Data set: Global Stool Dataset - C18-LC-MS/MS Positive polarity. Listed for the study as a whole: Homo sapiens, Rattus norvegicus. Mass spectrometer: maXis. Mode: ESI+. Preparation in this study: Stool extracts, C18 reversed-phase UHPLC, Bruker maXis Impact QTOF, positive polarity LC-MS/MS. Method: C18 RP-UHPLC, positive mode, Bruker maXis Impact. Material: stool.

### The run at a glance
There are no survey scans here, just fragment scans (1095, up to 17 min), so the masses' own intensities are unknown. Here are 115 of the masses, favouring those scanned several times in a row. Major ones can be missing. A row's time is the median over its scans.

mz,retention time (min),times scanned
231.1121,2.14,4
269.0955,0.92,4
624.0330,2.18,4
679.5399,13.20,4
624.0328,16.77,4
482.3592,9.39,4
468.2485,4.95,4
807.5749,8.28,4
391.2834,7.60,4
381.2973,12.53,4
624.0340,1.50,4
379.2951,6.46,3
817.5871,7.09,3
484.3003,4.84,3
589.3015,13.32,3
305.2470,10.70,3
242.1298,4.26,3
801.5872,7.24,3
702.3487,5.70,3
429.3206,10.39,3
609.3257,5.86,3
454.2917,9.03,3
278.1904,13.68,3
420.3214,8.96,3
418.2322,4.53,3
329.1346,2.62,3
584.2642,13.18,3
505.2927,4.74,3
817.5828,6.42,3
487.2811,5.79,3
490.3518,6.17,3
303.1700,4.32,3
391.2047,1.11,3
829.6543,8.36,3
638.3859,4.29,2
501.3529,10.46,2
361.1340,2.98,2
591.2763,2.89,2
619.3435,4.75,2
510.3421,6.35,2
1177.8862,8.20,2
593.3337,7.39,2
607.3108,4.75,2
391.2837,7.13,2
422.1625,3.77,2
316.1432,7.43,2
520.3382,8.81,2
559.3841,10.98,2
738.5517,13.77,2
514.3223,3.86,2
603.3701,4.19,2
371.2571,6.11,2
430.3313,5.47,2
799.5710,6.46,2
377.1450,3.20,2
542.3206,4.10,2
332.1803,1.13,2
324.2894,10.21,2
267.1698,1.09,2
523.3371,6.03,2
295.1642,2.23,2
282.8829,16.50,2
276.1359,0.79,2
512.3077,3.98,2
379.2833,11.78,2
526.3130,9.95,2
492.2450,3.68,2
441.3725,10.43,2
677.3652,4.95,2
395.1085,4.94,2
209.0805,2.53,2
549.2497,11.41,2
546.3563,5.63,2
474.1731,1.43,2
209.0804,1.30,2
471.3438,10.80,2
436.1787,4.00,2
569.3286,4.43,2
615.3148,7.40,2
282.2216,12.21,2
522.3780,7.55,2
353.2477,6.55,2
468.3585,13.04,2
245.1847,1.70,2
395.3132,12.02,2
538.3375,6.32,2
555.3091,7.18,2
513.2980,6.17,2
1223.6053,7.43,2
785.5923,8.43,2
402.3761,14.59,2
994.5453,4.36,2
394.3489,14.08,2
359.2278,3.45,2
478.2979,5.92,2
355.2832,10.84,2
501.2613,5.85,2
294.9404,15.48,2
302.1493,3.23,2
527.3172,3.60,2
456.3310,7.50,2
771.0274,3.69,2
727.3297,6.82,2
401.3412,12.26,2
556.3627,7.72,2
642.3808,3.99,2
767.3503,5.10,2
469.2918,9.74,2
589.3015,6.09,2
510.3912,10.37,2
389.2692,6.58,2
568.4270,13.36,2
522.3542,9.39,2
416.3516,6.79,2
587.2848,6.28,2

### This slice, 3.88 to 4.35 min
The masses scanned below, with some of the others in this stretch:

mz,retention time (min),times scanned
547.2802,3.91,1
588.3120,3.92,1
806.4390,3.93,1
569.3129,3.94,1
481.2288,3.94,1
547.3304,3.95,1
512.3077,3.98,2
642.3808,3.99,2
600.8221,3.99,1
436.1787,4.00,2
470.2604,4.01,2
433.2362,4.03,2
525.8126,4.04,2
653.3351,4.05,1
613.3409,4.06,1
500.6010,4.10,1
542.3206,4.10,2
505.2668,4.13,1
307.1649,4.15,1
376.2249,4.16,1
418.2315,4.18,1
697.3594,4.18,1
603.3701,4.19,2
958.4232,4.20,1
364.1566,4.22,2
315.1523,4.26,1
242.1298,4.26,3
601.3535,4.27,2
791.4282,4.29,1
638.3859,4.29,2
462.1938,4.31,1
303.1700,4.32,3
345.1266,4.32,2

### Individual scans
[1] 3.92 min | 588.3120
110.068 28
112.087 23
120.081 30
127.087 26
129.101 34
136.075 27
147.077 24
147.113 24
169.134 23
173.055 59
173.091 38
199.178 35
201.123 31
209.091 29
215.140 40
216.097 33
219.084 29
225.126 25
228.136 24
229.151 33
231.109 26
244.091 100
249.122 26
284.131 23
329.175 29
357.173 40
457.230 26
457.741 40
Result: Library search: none. No confident formula. Low-mass fragments fit 169.134 C9H17N2O+, 127.087 C6H11N2O+, 120.081 C8H10N+. Often a marker: 120.081 (phenylalanine immonium); isomers are possible.

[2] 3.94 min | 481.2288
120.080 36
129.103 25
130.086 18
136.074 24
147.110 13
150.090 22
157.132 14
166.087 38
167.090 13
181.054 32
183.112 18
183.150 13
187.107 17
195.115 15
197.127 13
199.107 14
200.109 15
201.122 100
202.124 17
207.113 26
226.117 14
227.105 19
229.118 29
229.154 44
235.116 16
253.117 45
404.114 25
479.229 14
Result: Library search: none. No confident formula. Low-mass fragments fit 166.087 C9H12NO2+, 129.103 C6H13N2O+, 120.080 C8H10N+. Often a marker: 120.080 (phenylalanine immonium); isomers are possible.

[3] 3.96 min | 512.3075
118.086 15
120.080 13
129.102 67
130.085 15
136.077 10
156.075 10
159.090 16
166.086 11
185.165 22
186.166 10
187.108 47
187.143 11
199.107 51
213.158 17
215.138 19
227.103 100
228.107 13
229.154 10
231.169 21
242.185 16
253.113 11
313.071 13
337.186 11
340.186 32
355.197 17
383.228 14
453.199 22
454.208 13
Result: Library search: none. No confident formula. Low-mass fragments fit 129.102 C6H13N2O+, 120.080 C8H10N+, 118.086 C5H12NO2+.

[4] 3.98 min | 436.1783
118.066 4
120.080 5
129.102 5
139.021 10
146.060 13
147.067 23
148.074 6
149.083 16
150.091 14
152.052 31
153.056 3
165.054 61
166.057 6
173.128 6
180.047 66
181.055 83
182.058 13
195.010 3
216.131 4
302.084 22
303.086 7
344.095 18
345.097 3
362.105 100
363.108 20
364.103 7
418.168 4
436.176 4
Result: Ion formula probably C22H30NO6S+. (p = 0.68).
Fragment ions: 436.176 precursor | 418.168 C22H28NO5S+ (H2O lost) | 362.105 C18H20NO5S+ (C4H10O lost) | 302.084 C16H16NO3S+ | 181.055 C9H11NOS+• | 180.047 C9H10NOS+ | 165.054 C9H9O3+ | 152.052 C8H10NS+ | 150.091 C9H12NO+ | 149.083 C9H11NO+• | 147.067 C9H9NO+• | 146.060 C9H8NO+ | 139.021 C7H7OS+ | 120.080 C8H10N+

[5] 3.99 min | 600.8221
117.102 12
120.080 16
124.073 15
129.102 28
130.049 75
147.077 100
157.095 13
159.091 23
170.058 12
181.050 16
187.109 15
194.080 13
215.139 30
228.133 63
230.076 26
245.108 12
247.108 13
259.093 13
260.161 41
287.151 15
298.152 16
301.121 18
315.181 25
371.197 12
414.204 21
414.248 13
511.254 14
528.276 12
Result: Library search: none. No confident formula. Low-mass fragments fit 159.091 C10H11N2+, 130.049 C5H8NO3+, 120.080 C8H10N+, 117.102 C5H13N2O+. Often a marker: 159.091 (tryptophan immonium), 120.080 (phenylalanine immonium); isomers are possible.

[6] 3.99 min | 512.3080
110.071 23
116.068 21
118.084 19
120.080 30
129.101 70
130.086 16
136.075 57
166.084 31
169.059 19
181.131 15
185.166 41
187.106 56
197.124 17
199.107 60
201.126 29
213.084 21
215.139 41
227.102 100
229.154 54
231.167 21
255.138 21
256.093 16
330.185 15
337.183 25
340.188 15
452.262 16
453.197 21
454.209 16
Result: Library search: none. No confident formula. Low-mass fragments fit 120.080 C8H10N+. Often a marker: 120.080 (phenylalanine immonium); isomers are possible.

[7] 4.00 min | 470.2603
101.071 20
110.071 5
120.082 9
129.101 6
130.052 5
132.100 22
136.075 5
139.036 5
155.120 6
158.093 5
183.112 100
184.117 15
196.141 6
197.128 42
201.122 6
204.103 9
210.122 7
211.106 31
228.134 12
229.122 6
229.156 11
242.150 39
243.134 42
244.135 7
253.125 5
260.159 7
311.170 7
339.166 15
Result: C21H36N5O7+; most likely C21H35N5O7 as [M+H]+. No structure assigned. (p = 0.85). Likely class: Polypeptides.
Chance of each structure for C21H35N5O7 [M+H]+: CC(C)CC(NC(=O)C(CCC(N)=O)NC(=O)C(NC(=O)C1CCC(=O)N1)C(C)C)C(=O)O (in silico) 8% | CCC(C)C(NC(=O)C(CCC(N)=O)NC(=O)C(NC(=O)C1CCC(=O)N1)C(C)C)C(=O)O (in silico) 7% | other 85%
Fragment ions: 339.166 C15H23N4O5+ | 311.170 C14H23N4O4+ | 260.159 C11H22N3O4+ | 243.134 C11H19N2O4+ | 242.150 C11H20N3O3+ | 229.156 C14H19N3+• | 229.122 C15H17O2+ | 228.134 C10H18N3O3+ | 211.106 C10H15N2O3+ | 210.122 C10H16N3O2+ | 201.122 C9H17N2O3+ | 197.128 C10H17N2O2+ | 183.112 C9H15N2O2+ | 158.093 C6H12N3O2+ | 136.075 C8H10NO+ | 110.071 C5H8N3+ | 101.071 C4H9N2O+

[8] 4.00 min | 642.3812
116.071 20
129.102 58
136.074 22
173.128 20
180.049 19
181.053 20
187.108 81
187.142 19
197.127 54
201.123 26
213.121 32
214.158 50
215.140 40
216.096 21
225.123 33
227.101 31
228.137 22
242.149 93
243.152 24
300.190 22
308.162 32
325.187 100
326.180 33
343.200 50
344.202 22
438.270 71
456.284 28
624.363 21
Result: C29H52N7O9+; most likely C29H51N7O9 as [M+H]+. No structure assigned. (p = 0.90).
Fragment ions: 456.284 C26H38N3O4+ | 343.200 C20H27N2O3+ | 300.190 C14H26N3O4+ | 242.149 C11H20N3O3+ | 228.137 C15H18NO+ | 227.101 C10H15N2O4+ | 225.123 C11H17N2O3+ | 216.096 C8H14N3O4+ | 215.140 C13H17N3+• | 214.158 C15H20N+ | 201.123 C9H17N2O3+ | 197.127 C10H17N2O2+ | 187.108 C8H15N2O3+ | 180.049 C5H10NO6+ | 173.128 C8H17N2O2+ | 136.074 C6H8N4+• | 129.102 C6H13N2O+ | 116.071 C5H10NO2+

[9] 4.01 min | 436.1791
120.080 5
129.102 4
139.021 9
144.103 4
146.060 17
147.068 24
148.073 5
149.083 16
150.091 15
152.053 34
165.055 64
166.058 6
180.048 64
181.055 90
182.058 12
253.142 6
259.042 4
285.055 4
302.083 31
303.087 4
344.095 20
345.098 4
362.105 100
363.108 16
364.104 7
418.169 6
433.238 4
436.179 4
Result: Ion formula probably C22H30NO6S+. (p = 0.68).
Fragment ions: 436.179 precursor | 418.169 C22H28NO5S+ (H2O lost) | 362.105 C18H20NO5S+ (C4H10O lost) | 302.083 C16H16NO3S+ | 253.142 C14H21O4+ | 181.055 C9H11NOS+• | 180.048 C9H10NOS+ | 165.055 C9H9O3+ | 152.053 C8H10NS+ | 150.091 C9H12NO+ | 149.083 C9H11NO+• | 147.068 C9H9NO+• | 146.060 C9H8NO+ | 139.021 C7H7OS+ | 120.080 C8H10N+

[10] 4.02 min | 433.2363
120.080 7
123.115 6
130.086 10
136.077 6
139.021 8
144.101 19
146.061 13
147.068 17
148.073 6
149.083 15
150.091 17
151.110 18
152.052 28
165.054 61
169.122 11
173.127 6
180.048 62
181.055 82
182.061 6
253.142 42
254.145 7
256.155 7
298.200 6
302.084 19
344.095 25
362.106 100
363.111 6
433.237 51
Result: Ion formula probably C20H37N2O6S+. This scan alone may not settle the call. (p = 0.72).
Fragment ions: 433.237 precursor | 298.200 C16H28NO4+ | 253.142 C14H21O4+ | 181.055 C9H11NOS+• | 180.048 C9H10NOS+ | 169.122 C10H17O2+ | 165.054 C9H9O3+ | 152.052 C8H10NS+ | 150.091 C9H12NO+ | 149.083 C9H11NO+• | 146.061 C9H8NO+ | 144.101 C7H14NO2+ | 139.021 C7H7OS+ | 130.086 C6H12NO2+ | 120.080 C8H10N+

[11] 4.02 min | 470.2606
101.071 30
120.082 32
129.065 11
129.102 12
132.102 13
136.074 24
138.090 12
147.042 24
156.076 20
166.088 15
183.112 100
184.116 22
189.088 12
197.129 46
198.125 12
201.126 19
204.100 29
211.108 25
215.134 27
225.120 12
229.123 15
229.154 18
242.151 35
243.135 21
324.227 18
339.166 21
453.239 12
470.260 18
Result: C21H36N5O7+; most likely C21H35N5O7 as [M+H]+. No structure assigned. (p = 0.81).
Chance of each structure for C21H35N5O7 [M+H]+: CC(C)CC(NC(=O)C(CCC(N)=O)NC(=O)C(NC(=O)C1CCC(=O)N1)C(C)C)C(=O)O (in silico) 8% | CCC(C)C(NC(=O)C(CCC(N)=O)NC(=O)C(NC(=O)C1CCC(=O)N1)C(C)C)C(=O)O (in silico) 7% | other 85%
Fragment ions: 470.260 precursor | 339.166 C15H23N4O5+ | 324.227 C17H30N3O3+ | 243.135 C14H17N3O+• | 229.154 C11H21N2O3+ | 229.123 C15H17O2+ | 211.108 C10H15N2O3+ | 204.100 C12H14NO2+ | 201.126 C14H17O+ | 197.129 C10H17N2O2+ | 189.088 C10H11N3O+• | 183.112 C9H15N2O2+ | 156.076 C6H10N3O2+ | 147.042 C7H5N3O+• | 136.074 C6H8N4+• | 132.102 C6H14NO2+ | 129.102 C6H13N2O+ | 129.065 C5H9N2O2+ | 101.071 C4H9N2O+

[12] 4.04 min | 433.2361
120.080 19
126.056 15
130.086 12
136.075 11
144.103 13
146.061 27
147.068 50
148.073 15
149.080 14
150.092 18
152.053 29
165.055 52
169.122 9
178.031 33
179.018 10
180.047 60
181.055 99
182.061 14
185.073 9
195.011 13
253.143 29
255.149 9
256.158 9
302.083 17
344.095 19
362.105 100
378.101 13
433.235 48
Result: Ion formula probably C20H37N2O6S+. This scan alone may not settle the call. (p = 0.72).
Fragment ions: 433.235 precursor | 253.143 C14H21O4+ | 195.011 C9H7O3S+ | 185.073 C8H13N2OS+ | 181.055 C9H11NOS+• | 180.047 C9H10NOS+ | 178.031 C9H8NOS+ | 169.122 C10H17O2+ | 165.055 C9H9O3+ | 150.092 C9H12NO+ | 149.080 C6H13O4+ | 147.068 C9H9NO+• | 136.075 C8H10NO+ | 130.086 C6H12NO2+ | 126.056 C6H8NO2+ | 120.080 C8H10N+

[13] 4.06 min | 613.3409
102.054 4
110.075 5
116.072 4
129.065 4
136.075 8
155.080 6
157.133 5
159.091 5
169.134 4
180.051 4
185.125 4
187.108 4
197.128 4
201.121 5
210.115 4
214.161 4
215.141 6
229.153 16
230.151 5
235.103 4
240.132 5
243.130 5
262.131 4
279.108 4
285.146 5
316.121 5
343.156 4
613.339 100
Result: Ion formula probably C26H54NaO14+. Another ion of the same compound would help confirm this.

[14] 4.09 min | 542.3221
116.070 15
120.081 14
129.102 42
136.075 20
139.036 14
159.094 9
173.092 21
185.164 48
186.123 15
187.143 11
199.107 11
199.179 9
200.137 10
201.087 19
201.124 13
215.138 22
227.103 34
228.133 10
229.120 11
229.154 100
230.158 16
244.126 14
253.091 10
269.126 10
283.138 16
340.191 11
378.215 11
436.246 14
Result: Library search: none. No confident formula. Low-mass fragments fit 120.081 C8H10N+, 116.070 C5H10NO2+.

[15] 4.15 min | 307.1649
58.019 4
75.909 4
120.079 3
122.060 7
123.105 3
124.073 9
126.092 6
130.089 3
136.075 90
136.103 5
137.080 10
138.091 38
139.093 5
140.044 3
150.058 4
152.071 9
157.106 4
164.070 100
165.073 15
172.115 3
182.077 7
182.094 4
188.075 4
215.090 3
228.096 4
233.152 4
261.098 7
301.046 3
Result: Composition C16H23N2O4+; not identified further. This scan alone may not settle the call. (p = 0.96).
Fragment ions: 233.152 C15H21O2+ (CH2N2O2 lost) | 164.070 C9H10NO2+ | 152.071 C8H10NO2+ | 138.091 C8H12NO+ | 136.075 C8H10NO+ | 122.060 C7H8NO+

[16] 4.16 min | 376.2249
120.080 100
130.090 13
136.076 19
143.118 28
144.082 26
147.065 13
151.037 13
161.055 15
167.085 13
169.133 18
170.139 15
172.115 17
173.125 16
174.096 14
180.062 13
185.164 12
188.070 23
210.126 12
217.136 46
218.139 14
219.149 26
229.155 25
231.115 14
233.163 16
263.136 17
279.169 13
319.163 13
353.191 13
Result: Ion formula probably C20H30N3O4+. This scan alone may not settle the call. (p = 0.73).
Chance of each structure for C20H29N3O4 [M+H]+: Phe-Pro-Ile, CCC(C)C(NC(=O)C1CCCN1C(=O)C(N)Cc1ccccc1)C(=O)O 13% | CC(C)C(NC(=O)C1CCN(C(=O)C(N)Cc2ccccc2)CC1)C(=O)O 11% | Leu-Phe-Pro, CC(C)CC(N)C(=O)NC(Cc1ccccc1)C(=O)N1CCCC1C(=O)O 3% | other 73%
Fragment ions: 319.163 C17H23N2O4+ (C3H7N lost) | 279.169 C15H23N2O3+ (C5H7NO lost) | 233.163 C14H21N2O+ | 231.115 C18H15+ | 229.155 C11H21N2O3+ | 219.149 C13H19N2O+ | 210.126 C15H16N+ | 188.070 C11H10NO2+ | 185.164 C10H21N2O+ | 169.133 C9H17N2O+ | 167.085 C13H11+ | 161.055 C5H9N2O4+ | 151.037 C6H5N3O2+• | 147.065 C6H11O4+ | 143.118 C7H15N2O+ | 136.076 C8H10NO+ | 120.080 C8H10N+

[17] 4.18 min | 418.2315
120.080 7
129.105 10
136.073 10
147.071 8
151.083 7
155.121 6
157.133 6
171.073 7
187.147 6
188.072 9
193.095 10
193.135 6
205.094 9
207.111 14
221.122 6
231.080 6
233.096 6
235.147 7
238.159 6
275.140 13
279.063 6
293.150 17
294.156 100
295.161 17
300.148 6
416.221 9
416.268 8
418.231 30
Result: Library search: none. No confident formula. Low-mass fragments fit 120.080 C8H10N+.

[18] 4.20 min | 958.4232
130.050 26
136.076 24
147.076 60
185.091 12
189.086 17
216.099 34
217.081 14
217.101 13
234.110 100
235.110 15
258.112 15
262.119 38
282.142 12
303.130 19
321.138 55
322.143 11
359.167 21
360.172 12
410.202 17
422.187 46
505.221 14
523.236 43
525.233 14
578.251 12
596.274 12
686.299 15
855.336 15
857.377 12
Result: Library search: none. No confident formula. Low-mass fragments fit 147.076 C5H11N2O3+, 136.076 C8H10NO+, 130.050 C5H8NO3+. Often a marker: 136.076 (tyrosine immonium); isomers are possible.

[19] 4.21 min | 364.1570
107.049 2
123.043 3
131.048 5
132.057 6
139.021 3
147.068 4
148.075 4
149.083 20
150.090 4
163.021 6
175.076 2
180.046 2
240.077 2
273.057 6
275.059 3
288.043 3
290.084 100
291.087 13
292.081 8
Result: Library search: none. Formula candidates: C19H26NO4S+, score 0.38.

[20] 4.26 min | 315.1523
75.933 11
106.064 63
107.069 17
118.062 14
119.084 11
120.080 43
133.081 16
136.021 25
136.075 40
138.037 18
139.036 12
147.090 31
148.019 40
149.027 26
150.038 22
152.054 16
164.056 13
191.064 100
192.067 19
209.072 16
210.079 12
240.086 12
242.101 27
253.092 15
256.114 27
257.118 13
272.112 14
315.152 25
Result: Ion formula probably C18H23N2OS+. (p = 0.59).
Chance of each structure for C18H22N2OS [M+H]+: 1-[2-(2,4-dimethylphenyl)sulfinylphenyl]piperazine, Cc1ccc(S(=O)c2ccccc2N2CCNCC2)c(C)c1 40% | other 60%
Fragment ions: 315.152 precursor | 256.114 C16H18NS+ (C2H5NO lost) | 253.092 C16H15NS+• | 210.079 C13H10N2O+• | 209.072 C13H9N2O+ | 191.064 C10H11N2S+ | 138.037 C7H8NS+ | 136.075 C8H10NO+ | 136.021 C7H6NS+ | 120.080 C8H10N+ | 106.064 C7H8N+

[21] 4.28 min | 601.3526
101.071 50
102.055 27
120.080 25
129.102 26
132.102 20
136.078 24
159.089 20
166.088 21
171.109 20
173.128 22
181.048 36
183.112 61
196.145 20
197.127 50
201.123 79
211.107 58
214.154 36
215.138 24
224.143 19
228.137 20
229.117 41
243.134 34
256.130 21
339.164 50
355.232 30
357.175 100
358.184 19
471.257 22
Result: C27H49N6O9+; most likely C27H48N6O9 as [M+H]+. No structure assigned. (p = 0.88).
Fragment ions: 358.184 C17H28NO7+ | 357.175 C15H25N4O6+ | 229.117 C10H17N2O4+ | 228.137 C15H18NO+ | 224.143 C16H18N+ | 215.138 C10H19N2O3+ | 214.154 C10H20N3O2+ | 211.107 C10H15N2O3+ | 201.123 C9H17N2O3+ | 197.127 C10H17N2O2+ | 183.112 C9H15N2O2+ | 181.048 C7H7N3O3+• | 173.128 C8H17N2O2+ | 132.102 C6H14NO2+ | 129.102 C6H13N2O+ | 120.080 C8H10N+ | 102.055 C4H8NO2+ | 101.071 C4H9N2O+

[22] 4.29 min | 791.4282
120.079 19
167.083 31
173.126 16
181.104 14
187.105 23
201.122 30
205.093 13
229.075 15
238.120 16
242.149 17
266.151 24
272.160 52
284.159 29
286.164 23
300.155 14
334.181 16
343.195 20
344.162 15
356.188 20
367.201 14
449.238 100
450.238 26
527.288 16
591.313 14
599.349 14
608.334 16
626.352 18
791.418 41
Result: Ion formula probably C37H59N8O11+. (p = 0.56).
Chance of each structure for C37H58N8O11 [M+H]+: CC(NC(=O)C(NC(=O)C(N)C(C)O)C(C)C)C(=O)NC(C)C(=O)N1CCCC1C(=O)NC(CO)C(=O)NC(C(=O)NC(Cc1ccccc1)C(=O)O)C(C)C 20% | other 80%
Fragment ions: 791.418 precursor | 367.201 C22H27N2O3+ | 334.181 C11H24N7O5+ | 242.149 C11H20N3O3+ | 229.075 C16H9N2+ | 201.122 C9H17N2O3+

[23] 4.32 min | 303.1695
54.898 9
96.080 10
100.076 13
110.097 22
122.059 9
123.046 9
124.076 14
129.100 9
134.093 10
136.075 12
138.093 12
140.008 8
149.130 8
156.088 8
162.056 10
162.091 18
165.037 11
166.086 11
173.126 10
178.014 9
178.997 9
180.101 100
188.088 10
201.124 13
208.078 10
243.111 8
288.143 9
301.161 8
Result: Ion formula probably C17H23N2O3+. (p = 0.54).
Fragment ions: 243.111 C14H15N2O2+ (C3H8O lost) | 201.124 C9H17N2O3+ | 180.101 C10H14NO2+ | 166.086 C9H12NO2+ | 162.091 C10H12NO+ | 136.075 C8H10NO+ | 124.076 C7H10NO+ | 122.059 C7H8NO+ | 100.076 C5H10NO+ | 96.080 C6H10N+

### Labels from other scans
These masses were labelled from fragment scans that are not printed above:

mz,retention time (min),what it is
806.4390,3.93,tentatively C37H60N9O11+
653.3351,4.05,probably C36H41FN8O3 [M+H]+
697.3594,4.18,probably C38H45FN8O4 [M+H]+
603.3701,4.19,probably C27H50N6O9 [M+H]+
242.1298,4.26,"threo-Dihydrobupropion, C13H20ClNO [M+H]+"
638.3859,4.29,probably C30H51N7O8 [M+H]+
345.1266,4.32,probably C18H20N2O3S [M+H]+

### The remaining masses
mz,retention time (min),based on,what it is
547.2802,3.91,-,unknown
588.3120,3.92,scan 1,unknown
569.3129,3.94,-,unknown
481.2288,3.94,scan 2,unknown
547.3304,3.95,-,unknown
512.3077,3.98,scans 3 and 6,unknown
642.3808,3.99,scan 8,probably C29H51N7O9 [M+H]+
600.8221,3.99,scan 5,unknown
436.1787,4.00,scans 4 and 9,tentatively C22H30NO6S+
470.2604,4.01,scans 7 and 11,probably C21H35N5O7 [M+H]+
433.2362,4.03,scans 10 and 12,tentatively C20H37N2O6S+
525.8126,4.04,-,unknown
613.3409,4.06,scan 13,tentatively C26H54NaO14+
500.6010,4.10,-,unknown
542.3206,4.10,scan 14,unknown
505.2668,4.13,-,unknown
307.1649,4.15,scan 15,probably C16H23N2O4+
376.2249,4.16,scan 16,tentatively C20H30N3O4+
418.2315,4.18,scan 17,unknown
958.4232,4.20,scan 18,unknown
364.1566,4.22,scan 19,unknown
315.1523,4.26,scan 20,tentatively C18H23N2OS+
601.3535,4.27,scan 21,probably C27H48N6O9 [M+H]+
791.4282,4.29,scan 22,tentatively C37H59N8O11+
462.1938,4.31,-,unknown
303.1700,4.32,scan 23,tentatively C17H23N2O3+